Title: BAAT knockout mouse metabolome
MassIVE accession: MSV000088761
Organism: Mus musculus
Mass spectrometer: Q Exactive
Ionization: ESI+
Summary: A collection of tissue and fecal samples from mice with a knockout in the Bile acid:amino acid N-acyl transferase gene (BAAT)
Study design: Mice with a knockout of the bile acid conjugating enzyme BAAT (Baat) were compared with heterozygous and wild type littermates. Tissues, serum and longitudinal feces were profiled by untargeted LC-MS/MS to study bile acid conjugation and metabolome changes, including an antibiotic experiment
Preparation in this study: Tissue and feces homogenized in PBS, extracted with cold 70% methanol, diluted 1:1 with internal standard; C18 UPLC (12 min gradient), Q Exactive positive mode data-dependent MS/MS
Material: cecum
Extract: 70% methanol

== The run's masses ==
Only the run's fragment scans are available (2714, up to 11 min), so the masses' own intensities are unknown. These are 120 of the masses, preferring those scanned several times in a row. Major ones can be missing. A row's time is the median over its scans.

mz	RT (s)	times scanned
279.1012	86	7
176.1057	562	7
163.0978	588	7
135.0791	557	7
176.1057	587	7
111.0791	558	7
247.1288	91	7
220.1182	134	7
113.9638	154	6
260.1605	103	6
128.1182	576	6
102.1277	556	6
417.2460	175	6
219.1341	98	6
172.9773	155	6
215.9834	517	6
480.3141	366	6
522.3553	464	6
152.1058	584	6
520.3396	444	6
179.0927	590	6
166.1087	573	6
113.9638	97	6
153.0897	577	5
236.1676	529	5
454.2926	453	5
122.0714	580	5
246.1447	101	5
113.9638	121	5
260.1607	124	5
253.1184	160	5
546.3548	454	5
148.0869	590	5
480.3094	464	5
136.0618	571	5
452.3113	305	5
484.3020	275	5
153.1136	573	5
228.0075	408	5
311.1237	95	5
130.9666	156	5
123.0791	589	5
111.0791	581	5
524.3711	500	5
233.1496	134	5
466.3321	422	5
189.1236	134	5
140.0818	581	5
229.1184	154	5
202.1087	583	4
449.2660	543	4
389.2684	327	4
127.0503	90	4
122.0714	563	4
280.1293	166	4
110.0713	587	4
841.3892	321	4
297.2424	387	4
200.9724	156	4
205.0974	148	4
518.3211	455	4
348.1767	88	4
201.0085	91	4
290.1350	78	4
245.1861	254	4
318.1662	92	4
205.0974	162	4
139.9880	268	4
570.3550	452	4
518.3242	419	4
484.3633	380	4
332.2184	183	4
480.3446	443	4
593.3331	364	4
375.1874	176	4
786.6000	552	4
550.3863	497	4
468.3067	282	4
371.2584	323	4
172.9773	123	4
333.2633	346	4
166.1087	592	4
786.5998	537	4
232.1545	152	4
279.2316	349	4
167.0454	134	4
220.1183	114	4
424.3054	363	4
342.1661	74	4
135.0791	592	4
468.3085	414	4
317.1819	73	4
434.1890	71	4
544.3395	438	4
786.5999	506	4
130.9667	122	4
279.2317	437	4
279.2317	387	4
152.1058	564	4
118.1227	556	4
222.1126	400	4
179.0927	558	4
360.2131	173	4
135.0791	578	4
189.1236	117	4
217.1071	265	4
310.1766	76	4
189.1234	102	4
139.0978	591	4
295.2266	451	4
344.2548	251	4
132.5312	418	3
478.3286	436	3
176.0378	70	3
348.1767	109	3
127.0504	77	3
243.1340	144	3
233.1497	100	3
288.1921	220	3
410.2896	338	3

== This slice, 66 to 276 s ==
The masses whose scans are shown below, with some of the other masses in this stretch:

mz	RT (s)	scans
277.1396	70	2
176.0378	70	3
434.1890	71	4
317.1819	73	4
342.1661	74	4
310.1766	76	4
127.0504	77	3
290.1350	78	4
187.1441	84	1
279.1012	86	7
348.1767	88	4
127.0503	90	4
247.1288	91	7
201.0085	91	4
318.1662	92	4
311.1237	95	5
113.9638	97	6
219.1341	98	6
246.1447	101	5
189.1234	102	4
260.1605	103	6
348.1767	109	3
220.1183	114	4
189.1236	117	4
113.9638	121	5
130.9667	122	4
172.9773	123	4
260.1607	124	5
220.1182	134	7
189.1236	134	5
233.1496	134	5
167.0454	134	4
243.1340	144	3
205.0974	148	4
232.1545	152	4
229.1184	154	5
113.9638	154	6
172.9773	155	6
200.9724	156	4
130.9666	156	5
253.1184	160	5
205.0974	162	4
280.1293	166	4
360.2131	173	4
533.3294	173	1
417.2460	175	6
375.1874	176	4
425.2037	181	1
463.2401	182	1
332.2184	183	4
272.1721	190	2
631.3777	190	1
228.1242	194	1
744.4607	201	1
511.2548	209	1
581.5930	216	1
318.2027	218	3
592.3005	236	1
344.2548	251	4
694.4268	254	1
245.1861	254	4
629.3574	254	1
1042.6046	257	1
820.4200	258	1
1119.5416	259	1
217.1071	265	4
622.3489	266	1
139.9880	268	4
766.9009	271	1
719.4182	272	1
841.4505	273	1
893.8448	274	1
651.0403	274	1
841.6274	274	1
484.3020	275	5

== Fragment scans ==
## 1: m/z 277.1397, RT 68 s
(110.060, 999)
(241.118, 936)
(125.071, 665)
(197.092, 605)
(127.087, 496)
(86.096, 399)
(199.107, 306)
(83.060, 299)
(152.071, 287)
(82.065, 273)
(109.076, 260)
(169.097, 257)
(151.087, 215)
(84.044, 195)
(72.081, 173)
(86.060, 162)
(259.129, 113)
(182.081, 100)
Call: Ion C11H21N2O6+, likely [M+H]+ of C11H20N2O6; structure open.
Annotated peaks: 259.129 = C11H19N2O5+ (loss of H2O); 241.118 = C11H17N2O4+ (loss of 2 H2O); 199.107 = C9H15N2O3+ (loss of C2H6O3); 197.092 = C9H13N2O3+; 182.081 = C9H12NO3+; 169.097 = C8H13N2O2+; 152.071 = C8H10NO2+; 151.087 = C8H11N2O+; 127.087 = C6H11N2O+; 125.071 = C6H9N2O+; 110.060 = C6H8NO+; 109.076 = C6H9N2+; 86.096 = C5H12N+; 86.060 = C4H8NO+; 84.044 = C4H6NO+; 83.060 = C4H7N2+; 82.065 = C5H8N+; 72.081 = C4H10N+
Ranked candidates for C11H20N2O6 [M+H]+: CC(=O)NC1C(O)OC(C)C(NC(=O)C(C)O)C1O (in silico), p=13%; CC(=O)NC1C(O)C(C)OC(O)C1NC(=O)C(C)O (in silico), p=5%; other, p=82%

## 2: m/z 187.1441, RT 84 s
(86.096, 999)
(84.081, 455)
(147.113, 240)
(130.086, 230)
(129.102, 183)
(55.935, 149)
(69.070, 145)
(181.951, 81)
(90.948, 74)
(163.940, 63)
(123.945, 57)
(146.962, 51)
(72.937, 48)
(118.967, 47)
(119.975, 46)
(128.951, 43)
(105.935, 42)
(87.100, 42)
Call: Composition C9H19N2O2+; not identified further. Possibly formed in the source.
Annotated peaks: 147.113 = C6H15N2O2+ (loss of C3H4); 130.086 = C6H12NO2+ (loss of C3H7N); 129.102 = C6H13N2O+ (loss of C3H6O); 86.096 = C5H12N+; 84.081 = C5H10N+; 69.070 = C5H9+

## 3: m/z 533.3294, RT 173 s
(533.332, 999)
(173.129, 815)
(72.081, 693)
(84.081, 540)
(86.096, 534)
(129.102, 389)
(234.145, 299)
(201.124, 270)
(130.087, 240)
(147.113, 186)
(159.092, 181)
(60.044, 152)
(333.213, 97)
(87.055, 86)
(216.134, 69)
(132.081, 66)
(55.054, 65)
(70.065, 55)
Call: Ion C23H45N6O8+, likely [M+H]+ of C23H44N6O8; structure open. Likely class: Polypeptides.
Annotated peaks: 533.332 = C23H45N6O8+ precursor; 333.213 = C14H29N4O5+; 234.145 = C9H20N3O4+; 216.134 = C9H18N3O3+; 201.124 = C9H17N2O3+; 173.129 = C8H17N2O2+; 159.092 = C10H11N2+; 147.113 = C6H15N2O2+; 132.081 = C9H10N+; 130.087 = C6H12NO2+; 129.102 = C6H13N2O+; 87.055 = C3H7N2O+; 86.096 = C5H12N+; 84.081 = C5H10N+; 72.081 = C4H10N+; 70.065 = C4H8N+; 60.044 = C2H6NO+; 55.054 = C4H7+

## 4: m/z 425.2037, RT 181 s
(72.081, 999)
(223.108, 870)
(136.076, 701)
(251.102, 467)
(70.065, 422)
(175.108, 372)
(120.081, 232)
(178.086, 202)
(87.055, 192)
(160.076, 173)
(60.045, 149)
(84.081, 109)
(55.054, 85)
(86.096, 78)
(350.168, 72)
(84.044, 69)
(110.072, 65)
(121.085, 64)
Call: Ion C19H29N4O7+, likely [M+H]+ of C19H28N4O7; structure open. Likely class: Polypeptides.
Annotated peaks: 251.102 = C12H15N2O4+; 223.108 = C11H15N2O3+; 178.086 = C10H12NO2+; 175.108 = C7H15N2O3+; 160.076 = C10H10NO+; 136.076 = C8H10NO+; 120.081 = C8H10N+; 110.072 = C5H8N3+; 87.055 = C3H7N2O+; 86.096 = C5H12N+; 84.081 = C5H10N+; 84.044 = C4H6NO+; 72.081 = C4H10N+; 70.065 = C4H8N+; 60.045 = C2H6NO+; 55.054 = C4H7+
Ranked candidates for C19H28N4O7 [M+H]+: CC(C)C(NC(=O)C(Cc1ccc(O)cc1)NC(=O)C(N)CO)C(=O)NCC(=O)O (in silico), p=20%; other, p=80%

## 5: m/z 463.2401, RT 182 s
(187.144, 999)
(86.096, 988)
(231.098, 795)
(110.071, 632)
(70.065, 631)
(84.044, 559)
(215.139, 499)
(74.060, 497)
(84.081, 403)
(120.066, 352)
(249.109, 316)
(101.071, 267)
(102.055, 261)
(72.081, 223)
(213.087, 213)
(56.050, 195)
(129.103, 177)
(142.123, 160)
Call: Ion C19H35N4O9+, likely [M+H]+ of C19H34N4O9; structure open. Likely class: Polypeptides.
Annotated peaks: 249.109 = C9H17N2O6+; 231.098 = C9H15N2O5+; 215.139 = C10H19N2O3+; 213.087 = C9H13N2O4+; 187.144 = C9H19N2O2+; 142.123 = C8H16NO+; 129.103 = C6H13N2O+; 120.066 = C4H10NO3+; 110.071 = C5H8N3+; 102.055 = C4H8NO2+; 101.071 = C4H9N2O+; 86.096 = C5H12N+; 84.081 = C5H10N+; 84.044 = C4H6NO+; 74.060 = C3H8NO+; 72.081 = C4H10N+; 70.065 = C4H8N+; 56.050 = C3H6N+
Ranked candidates for C19H34N4O9 [M+H]+: CC(C)CC(NC(=O)C(N)C(C)O)C(=O)NC(CCC(=O)O)C(=O)NC(C(=O)O)C(C)O (in silico), p=8%; CCC(C)C(NC(=O)C(N)C(C)O)C(=O)NC(CCC(=O)O)C(=O)NC(C(=O)O)C(C)O (in silico), p=6%; other, p=86%

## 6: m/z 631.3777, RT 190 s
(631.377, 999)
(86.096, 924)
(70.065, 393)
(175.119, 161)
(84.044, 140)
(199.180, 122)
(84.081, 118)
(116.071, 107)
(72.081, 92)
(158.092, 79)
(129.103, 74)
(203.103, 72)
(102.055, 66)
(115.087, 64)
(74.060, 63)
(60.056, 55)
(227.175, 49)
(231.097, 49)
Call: Ion C27H51N8O9+, likely [M+H]+ of C27H50N8O9; structure open. Likely class: Polypeptides.
Annotated peaks: 631.377 = C27H51N8O9+ precursor; 231.097 = C9H15N2O5+; 227.175 = C12H23N2O2+; 203.103 = C8H15N2O4+; 199.180 = C11H23N2O+; 175.119 = C6H15N4O2+; 158.092 = C6H12N3O2+; 129.103 = C6H13N2O+; 116.071 = C5H10NO2+; 115.087 = C5H11N2O+; 102.055 = C4H8NO2+; 86.096 = C5H12N+; 84.081 = C5H10N+; 84.044 = C4H6NO+; 74.060 = C3H8NO+; 72.081 = C4H10N+; 70.065 = C4H8N+

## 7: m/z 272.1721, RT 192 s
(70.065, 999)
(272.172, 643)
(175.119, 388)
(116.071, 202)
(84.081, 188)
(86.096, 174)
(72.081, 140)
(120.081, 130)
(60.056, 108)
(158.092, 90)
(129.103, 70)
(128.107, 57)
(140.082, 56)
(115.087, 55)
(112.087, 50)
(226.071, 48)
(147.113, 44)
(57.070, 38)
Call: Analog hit: isoleucylarginine | CCC(C)C(N)C(=O)NC(CCCN=C(N)N)C(=O)O | [M+H]+ | delta -16.0313 | -CH4. 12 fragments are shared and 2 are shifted. Likely C11H21N5O3, observed as [M+H]+. The scaffold is a hypothesis.
Annotated peaks: 272.172 = C11H22N5O3+ precursor; 175.119 = C6H15N4O2+ (loss of C5H7NO); 158.092 = C6H12N3O2+; 147.113 = C6H15N2O2+; 140.082 = C6H10N3O+; 129.103 = C6H13N2O+; 120.081 = C8H10N+; 116.071 = C5H10NO2+; 115.087 = C5H11N2O+; 112.087 = C5H10N3+; 86.096 = C5H12N+; 84.081 = C5H10N+; 72.081 = C4H10N+; 70.065 = C4H8N+

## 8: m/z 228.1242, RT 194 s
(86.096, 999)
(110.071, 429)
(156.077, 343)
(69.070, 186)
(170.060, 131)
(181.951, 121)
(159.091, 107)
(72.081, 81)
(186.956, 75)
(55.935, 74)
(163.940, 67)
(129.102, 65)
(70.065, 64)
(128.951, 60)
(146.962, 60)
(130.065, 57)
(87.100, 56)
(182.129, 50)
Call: Low-mass fragments fit 159.091 C10H11N2+, 86.096 C5H12N+, 72.081 C4H10N+, 70.065 C4H8N+, 69.070 C5H9+. Possible markers: 86.096 (leucine or isoleucine immonium).

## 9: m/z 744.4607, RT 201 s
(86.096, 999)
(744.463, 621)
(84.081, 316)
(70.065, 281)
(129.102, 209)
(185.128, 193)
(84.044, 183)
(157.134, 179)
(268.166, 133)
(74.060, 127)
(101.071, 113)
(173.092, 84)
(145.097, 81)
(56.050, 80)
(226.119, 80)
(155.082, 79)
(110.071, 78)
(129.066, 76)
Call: Composition C33H62N9O10+; not identified further. Likely class: Polypeptides.
Annotated peaks: 744.463 = C33H62N9O10+ precursor; 268.166 = C13H22N3O3+; 226.119 = C10H16N3O3+; 185.128 = C9H17N2O2+; 173.092 = C7H13N2O3+; 157.134 = C8H17N2O+; 155.082 = C7H11N2O2+; 145.097 = C6H13N2O2+; 129.102 = C6H13N2O+; 129.066 = C5H9N2O2+; 110.071 = C5H8N3+; 101.071 = C4H9N2O+; 86.096 = C5H12N+; 84.081 = C5H10N+; 84.044 = C4H6NO+; 74.060 = C3H8NO+; 70.065 = C4H8N+; 56.050 = C3H6N+

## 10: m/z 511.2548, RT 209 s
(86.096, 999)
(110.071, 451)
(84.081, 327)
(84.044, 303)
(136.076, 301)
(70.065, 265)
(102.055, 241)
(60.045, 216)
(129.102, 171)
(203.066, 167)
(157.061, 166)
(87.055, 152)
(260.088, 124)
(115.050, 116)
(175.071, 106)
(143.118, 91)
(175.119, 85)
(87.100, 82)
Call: Tentative formulas, best first: C27H35N4O6+ 0.18. Low-mass fragments fit 157.061 C6H9N2O3+, 143.118 C7H15N2O+, 136.076 C8H10NO+, 129.102 C6H13N2O+, 115.050 C4H7N2O2+, 110.071 C5H8N3+, 102.055 C4H8NO2+, 87.055 C3H7N2O+, 86.096 C5H12N+, 84.081 C5H10N+, 84.044 C4H6NO+, 70.065 C4H8N+, 60.045 C2H6NO+. Possible markers: 136.076 (tyrosine immonium), 110.071 (histidine immonium), 86.096 (leucine or isoleucine immonium).

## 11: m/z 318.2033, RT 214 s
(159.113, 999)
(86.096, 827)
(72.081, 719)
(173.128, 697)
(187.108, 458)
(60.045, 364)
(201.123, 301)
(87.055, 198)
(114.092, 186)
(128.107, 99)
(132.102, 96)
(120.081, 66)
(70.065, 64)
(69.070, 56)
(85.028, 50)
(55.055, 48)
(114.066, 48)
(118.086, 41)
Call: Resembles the [M+H]+ spectrum of Ser-Ile (CCC(C)C(NC(=O)C(N)CO)C(=O)O, m/z 219.1339); the precursor differs by +C5H9NO. 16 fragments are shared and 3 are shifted. That gives C14H27N3O5 ([M+H]+). Treat the relationship as a lead only.
Annotated peaks: 201.123 = C9H17N2O3+; 187.108 = C8H15N2O3+; 173.128 = C8H17N2O2+; 159.113 = C7H15N2O2+; 132.102 = C6H14NO2+; 128.107 = C7H14NO+; 118.086 = C5H12NO2+; 87.055 = C3H7N2O+; 86.096 = C5H12N+; 72.081 = C4H10N+; 70.065 = C4H8N+; 69.070 = C5H9+; 60.045 = C2H6NO+; 55.055 = C4H7+

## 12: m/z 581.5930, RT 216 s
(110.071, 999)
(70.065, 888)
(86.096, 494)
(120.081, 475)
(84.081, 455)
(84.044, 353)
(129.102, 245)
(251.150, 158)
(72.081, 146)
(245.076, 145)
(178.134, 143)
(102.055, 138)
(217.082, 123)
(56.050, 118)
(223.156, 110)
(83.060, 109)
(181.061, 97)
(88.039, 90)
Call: Low-mass fragments fit 129.102 C6H13N2O+, 120.081 C8H10N+, 110.071 C5H8N3+, 102.055 C4H8NO2+, 88.039 C3H6NO2+, 86.096 C5H12N+, 84.081 C5H10N+, 84.044 C4H6NO+, 83.060 C4H7N2+, 72.081 C4H10N+, 70.065 C4H8N+, 56.050 C3H6N+. Possible markers: 120.081 (phenylalanine immonium), 110.071 (histidine immonium), 86.096 (leucine or isoleucine immonium).

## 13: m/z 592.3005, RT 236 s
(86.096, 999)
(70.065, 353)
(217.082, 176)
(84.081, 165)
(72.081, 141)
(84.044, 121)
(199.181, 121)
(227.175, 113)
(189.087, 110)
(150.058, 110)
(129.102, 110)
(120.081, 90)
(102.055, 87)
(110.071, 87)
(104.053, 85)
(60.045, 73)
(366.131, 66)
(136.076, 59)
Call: Ion C25H46N5O9S+, likely [M+H]+ of C25H45N5O9S; structure open. Likely class: Polypeptides.
Annotated peaks: 227.175 = C12H23N2O2+; 217.082 = C8H13N2O5+; 199.181 = C11H23N2O+; 189.087 = C7H13N2O4+; 150.058 = C5H12NO2S+; 136.076 = C8H10NO+; 129.102 = C6H13N2O+; 120.081 = C8H10N+; 110.071 = C5H8N3+; 104.053 = C4H10NS+; 102.055 = C4H8NO2+; 86.096 = C5H12N+; 84.081 = C5H10N+; 84.044 = C4H6NO+; 72.081 = C4H10N+; 70.065 = C4H8N+; 60.045 = C2H6NO+

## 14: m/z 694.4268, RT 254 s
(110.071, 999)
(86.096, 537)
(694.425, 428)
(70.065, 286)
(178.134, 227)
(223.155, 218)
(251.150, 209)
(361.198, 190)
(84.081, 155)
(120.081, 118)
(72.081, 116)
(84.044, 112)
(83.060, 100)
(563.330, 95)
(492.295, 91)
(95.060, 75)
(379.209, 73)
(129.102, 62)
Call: Ion C32H56N9O8+, likely [M+H]+ of C32H55N9O8; structure open.
Annotated peaks: 694.425 = C32H56N9O8+ precursor; 563.330 = C26H43N8O6+; 379.209 = C17H27N6O4+; 251.150 = C12H19N4O2+; 178.134 = C10H16N3+; 129.102 = C6H13N2O+; 120.081 = C8H10N+; 110.071 = C5H8N3+; 95.060 = C5H7N2+; 86.096 = C5H12N+; 84.081 = C5H10N+; 84.044 = C4H6NO+; 83.060 = C4H7N2+; 72.081 = C4H10N+; 70.065 = C4H8N+

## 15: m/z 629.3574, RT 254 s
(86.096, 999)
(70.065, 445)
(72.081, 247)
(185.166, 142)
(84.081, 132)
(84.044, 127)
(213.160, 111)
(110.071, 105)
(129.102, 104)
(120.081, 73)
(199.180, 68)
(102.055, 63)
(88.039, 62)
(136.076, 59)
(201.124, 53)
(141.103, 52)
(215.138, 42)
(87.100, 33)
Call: Low-mass fragments fit 141.103 C7H13N2O+, 136.076 C8H10NO+, 129.102 C6H13N2O+, 120.081 C8H10N+, 110.071 C5H8N3+, 102.055 C4H8NO2+, 88.039 C3H6NO2+, 86.096 C5H12N+, 84.081 C5H10N+, 84.044 C4H6NO+, 72.081 C4H10N+, 70.065 C4H8N+. Possible markers: 86.096 (leucine or isoleucine immonium), 70.065 (proline immonium).

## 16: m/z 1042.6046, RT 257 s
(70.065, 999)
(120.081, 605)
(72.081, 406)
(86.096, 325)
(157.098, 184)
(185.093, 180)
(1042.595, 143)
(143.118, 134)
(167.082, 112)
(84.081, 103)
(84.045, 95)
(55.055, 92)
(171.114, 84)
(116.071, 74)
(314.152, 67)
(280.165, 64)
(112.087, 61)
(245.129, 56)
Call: Composition C49H80N13O12+; not identified further. Likely class: Polypeptides.
Annotated peaks: 1042.595 = C49H80N13O12+ precursor; 280.165 = C14H22N3O3+; 245.129 = C14H17N2O2+; 185.093 = C8H13N2O3+; 171.114 = C8H15N2O2+; 167.082 = C8H11N2O2+; 157.098 = C7H13N2O2+; 143.118 = C7H15N2O+; 120.081 = C8H10N+; 116.071 = C5H10NO2+; 112.087 = C5H10N3+; 86.096 = C5H12N+; 84.081 = C5H10N+; 84.045 = C4H6NO+; 72.081 = C4H10N+; 70.065 = C4H8N+; 55.055 = C4H7+

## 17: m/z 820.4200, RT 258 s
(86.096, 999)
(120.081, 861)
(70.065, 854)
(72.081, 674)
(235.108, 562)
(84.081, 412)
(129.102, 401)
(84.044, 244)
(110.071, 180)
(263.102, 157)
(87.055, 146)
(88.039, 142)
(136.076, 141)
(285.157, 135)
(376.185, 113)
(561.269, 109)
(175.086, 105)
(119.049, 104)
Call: Low-mass fragments fit 136.076 C8H10NO+, 129.102 C6H13N2O+, 120.081 C8H10N+, 110.071 C5H8N3+, 88.039 C3H6NO2+, 87.055 C3H7N2O+, 86.096 C5H12N+, 84.081 C5H10N+, 84.044 C4H6NO+, 72.081 C4H10N+, 70.065 C4H8N+. Possible markers: 120.081 (phenylalanine immonium), 110.071 (histidine immonium), 86.096 (leucine or isoleucine immonium).

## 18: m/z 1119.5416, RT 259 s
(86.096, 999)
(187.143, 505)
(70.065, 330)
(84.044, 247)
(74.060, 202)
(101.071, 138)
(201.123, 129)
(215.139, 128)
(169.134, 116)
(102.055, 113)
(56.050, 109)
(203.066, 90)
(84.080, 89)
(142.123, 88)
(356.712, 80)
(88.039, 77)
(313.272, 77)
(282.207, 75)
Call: Low-mass fragments fit 169.134 C9H17N2O+, 142.123 C8H16NO+, 102.055 C4H8NO2+, 101.071 C4H9N2O+, 88.039 C3H6NO2+, 86.096 C5H12N+, 84.080 C5H10N+, 84.044 C4H6NO+, 74.060 C3H8NO+, 70.065 C4H8N+, 56.050 C3H6N+. Possible markers: 86.096 (leucine or isoleucine immonium), 84.044 (glutamate or glutamine fragment), 70.065 (proline immonium).

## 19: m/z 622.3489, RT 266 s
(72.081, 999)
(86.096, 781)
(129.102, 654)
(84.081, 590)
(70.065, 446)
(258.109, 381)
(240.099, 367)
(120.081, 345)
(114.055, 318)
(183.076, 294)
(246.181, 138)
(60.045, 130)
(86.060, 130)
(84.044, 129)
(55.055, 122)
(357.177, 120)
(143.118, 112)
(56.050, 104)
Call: Tentative formulas, best first: C35H48N3O7+ 0.18. Low-mass fragments fit 143.118 C7H15N2O+, 129.102 C6H13N2O+, 120.081 C8H10N+, 114.055 C5H8NO2+, 86.096 C5H12N+, 86.060 C4H8NO+, 84.081 C5H10N+, 84.044 C4H6NO+, 72.081 C4H10N+, 70.065 C4H8N+, 60.045 C2H6NO+, 56.050 C3H6N+, 55.055 C4H7+. Possible markers: 120.081 (phenylalanine immonium), 86.096 (leucine or isoleucine immonium), 84.081 (lysine or pipecolate immonium).

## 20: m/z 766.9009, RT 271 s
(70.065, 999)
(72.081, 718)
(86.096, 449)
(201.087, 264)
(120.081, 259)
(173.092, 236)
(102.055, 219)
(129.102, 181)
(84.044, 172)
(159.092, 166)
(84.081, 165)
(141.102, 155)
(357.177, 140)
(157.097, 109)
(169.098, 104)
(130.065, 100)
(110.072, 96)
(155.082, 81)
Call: Low-mass fragments fit 173.092 C7H13N2O3+, 159.092 C10H11N2+, 157.097 C7H13N2O2+, 155.082 C7H11N2O2+, 141.102 C7H13N2O+, 130.065 C9H8N+, 129.102 C6H13N2O+, 120.081 C8H10N+, 110.072 C5H8N3+, 102.055 C4H8NO2+, 86.096 C5H12N+, 84.081 C5H10N+, 84.044 C4H6NO+, 72.081 C4H10N+, 70.065 C4H8N+. Possible markers: 159.092 (tryptophan immonium), 120.081 (phenylalanine immonium), 86.096 (leucine or isoleucine immonium).

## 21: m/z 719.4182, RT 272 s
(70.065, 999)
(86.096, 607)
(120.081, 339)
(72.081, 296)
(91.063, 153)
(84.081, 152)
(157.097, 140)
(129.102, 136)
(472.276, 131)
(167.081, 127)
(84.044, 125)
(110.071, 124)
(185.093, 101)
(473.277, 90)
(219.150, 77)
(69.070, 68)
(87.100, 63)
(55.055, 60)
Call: Best ion formula, uncertain: C35H56N7O9+. The selected precursor is its M+1 isotope peak.

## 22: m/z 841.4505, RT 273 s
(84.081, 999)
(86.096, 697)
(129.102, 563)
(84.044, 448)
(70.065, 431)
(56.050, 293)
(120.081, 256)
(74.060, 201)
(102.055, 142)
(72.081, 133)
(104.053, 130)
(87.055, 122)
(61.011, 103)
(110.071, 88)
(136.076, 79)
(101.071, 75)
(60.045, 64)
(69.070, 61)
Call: Low-mass fragments fit 136.076 C8H10NO+, 129.102 C6H13N2O+, 120.081 C8H10N+, 110.071 C5H8N3+, 102.055 C4H8NO2+, 101.071 C4H9N2O+, 87.055 C3H7N2O+, 86.096 C5H12N+, 84.081 C5H10N+, 84.044 C4H6NO+, 74.060 C3H8NO+, 72.081 C4H10N+, 70.065 C4H8N+, 69.070 C5H9+, 60.045 C2H6NO+, 56.050 C3H6N+. Possible markers: 120.081 (phenylalanine immonium), 86.096 (leucine or isoleucine immonium), 84.081 (lysine or pipecolate immonium).

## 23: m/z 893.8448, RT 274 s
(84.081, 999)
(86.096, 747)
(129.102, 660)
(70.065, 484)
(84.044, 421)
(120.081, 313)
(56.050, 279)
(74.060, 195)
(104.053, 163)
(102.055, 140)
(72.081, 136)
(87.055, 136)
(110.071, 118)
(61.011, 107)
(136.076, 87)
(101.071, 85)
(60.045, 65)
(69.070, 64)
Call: Low-mass fragments fit 136.076 C8H10NO+, 129.102 C6H13N2O+, 120.081 C8H10N+, 110.071 C5H8N3+, 102.055 C4H8NO2+, 101.071 C4H9N2O+, 87.055 C3H7N2O+, 86.096 C5H12N+, 84.081 C5H10N+, 84.044 C4H6NO+, 74.060 C3H8NO+, 72.081 C4H10N+, 70.065 C4H8N+, 69.070 C5H9+, 60.045 C2H6NO+, 56.050 C3H6N+. Possible markers: 120.081 (phenylalanine immonium), 86.096 (leucine or isoleucine immonium), 84.081 (lysine or pipecolate immonium).

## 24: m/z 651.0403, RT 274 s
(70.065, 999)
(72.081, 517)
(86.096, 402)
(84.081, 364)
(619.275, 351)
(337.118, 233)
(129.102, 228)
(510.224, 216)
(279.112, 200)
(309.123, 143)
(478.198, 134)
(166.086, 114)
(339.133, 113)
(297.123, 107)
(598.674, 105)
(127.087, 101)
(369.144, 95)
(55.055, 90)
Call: Low-mass fragments fit 129.102 C6H13N2O+, 127.087 C6H11N2O+, 86.096 C5H12N+, 84.081 C5H10N+, 72.081 C4H10N+, 70.065 C4H8N+, 55.055 C4H7+. Possible markers: 86.096 (leucine or isoleucine immonium), 84.081 (lysine or pipecolate immonium), 70.065 (proline immonium).

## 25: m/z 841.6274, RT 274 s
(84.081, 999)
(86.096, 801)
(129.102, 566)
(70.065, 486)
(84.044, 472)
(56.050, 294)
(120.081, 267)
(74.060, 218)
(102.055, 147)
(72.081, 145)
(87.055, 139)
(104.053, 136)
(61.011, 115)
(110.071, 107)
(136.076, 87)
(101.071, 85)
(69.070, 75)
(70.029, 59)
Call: Low-mass fragments fit 136.076 C8H10NO+, 129.102 C6H13N2O+, 120.081 C8H10N+, 110.071 C5H8N3+, 102.055 C4H8NO2+, 101.071 C4H9N2O+, 87.055 C3H7N2O+, 86.096 C5H12N+, 84.081 C5H10N+, 84.044 C4H6NO+, 74.060 C3H8NO+, 72.081 C4H10N+, 70.065 C4H8N+, 70.029 C3H4NO+, 69.070 C5H9+, 56.050 C3H6N+. Possible markers: 120.081 (phenylalanine immonium), 86.096 (leucine or isoleucine immonium), 84.081 (lysine or pipecolate immonium).

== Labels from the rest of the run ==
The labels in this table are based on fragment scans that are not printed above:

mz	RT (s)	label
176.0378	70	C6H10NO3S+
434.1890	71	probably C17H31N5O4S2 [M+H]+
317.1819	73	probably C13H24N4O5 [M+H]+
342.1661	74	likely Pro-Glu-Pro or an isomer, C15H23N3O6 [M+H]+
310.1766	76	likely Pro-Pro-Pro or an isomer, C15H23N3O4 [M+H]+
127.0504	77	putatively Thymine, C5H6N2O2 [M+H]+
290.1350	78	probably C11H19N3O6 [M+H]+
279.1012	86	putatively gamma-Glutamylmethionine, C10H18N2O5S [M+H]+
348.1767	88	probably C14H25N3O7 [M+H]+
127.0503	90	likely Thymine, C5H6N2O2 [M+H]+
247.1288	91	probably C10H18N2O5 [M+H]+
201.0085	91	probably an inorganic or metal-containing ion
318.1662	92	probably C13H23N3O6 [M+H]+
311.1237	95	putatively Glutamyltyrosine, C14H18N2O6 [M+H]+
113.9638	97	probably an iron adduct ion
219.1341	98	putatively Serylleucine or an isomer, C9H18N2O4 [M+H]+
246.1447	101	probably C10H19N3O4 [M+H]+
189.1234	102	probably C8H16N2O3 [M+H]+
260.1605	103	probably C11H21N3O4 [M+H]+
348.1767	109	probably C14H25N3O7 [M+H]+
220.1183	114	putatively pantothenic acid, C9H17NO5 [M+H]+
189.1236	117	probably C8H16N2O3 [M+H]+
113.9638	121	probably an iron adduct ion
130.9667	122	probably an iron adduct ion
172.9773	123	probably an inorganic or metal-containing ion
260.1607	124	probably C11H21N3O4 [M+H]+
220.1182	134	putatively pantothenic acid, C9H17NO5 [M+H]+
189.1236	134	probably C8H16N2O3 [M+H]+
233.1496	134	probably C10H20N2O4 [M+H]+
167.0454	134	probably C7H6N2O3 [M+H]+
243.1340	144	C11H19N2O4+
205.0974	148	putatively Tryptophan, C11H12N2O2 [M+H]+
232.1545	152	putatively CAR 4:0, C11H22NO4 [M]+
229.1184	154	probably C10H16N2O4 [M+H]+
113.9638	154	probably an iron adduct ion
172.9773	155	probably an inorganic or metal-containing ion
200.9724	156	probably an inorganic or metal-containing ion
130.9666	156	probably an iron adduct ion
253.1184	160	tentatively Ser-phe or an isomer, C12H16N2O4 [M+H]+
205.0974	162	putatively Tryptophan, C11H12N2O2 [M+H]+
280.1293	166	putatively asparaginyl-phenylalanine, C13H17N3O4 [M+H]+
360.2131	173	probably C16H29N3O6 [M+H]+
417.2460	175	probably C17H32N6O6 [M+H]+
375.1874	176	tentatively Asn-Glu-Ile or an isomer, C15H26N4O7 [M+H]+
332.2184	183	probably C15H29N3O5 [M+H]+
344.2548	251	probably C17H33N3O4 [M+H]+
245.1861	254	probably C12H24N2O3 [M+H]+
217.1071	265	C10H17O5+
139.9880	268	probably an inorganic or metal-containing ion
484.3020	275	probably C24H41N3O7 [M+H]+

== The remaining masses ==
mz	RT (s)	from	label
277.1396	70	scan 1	probably C11H20N2O6 [M+H]+
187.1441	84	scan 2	probably C9H19N2O2+
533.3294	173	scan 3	probably C23H44N6O8 [M+H]+
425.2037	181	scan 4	probably C19H28N4O7 [M+H]+
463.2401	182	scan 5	probably C19H34N4O9 [M+H]+
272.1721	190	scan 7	probably C11H21N5O3 [M+H]+
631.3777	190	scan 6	probably C27H50N8O9 [M+H]+
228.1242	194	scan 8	no label
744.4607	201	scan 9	C33H62N9O10+
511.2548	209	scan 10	no label
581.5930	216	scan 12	no label
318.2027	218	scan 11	probably C14H27N3O5 [M+H]+
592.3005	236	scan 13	probably C25H45N5O9S [M+H]+
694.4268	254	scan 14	probably C32H55N9O8 [M+H]+
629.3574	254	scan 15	no label
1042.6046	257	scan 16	C49H80N13O12+
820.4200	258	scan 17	no label
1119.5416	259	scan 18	no label
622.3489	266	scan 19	no label
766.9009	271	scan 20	no label
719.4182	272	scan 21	perhaps an isotope peak of C35H56N7O9+
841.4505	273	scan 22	no label
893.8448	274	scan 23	no label
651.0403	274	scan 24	no label
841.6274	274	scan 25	no label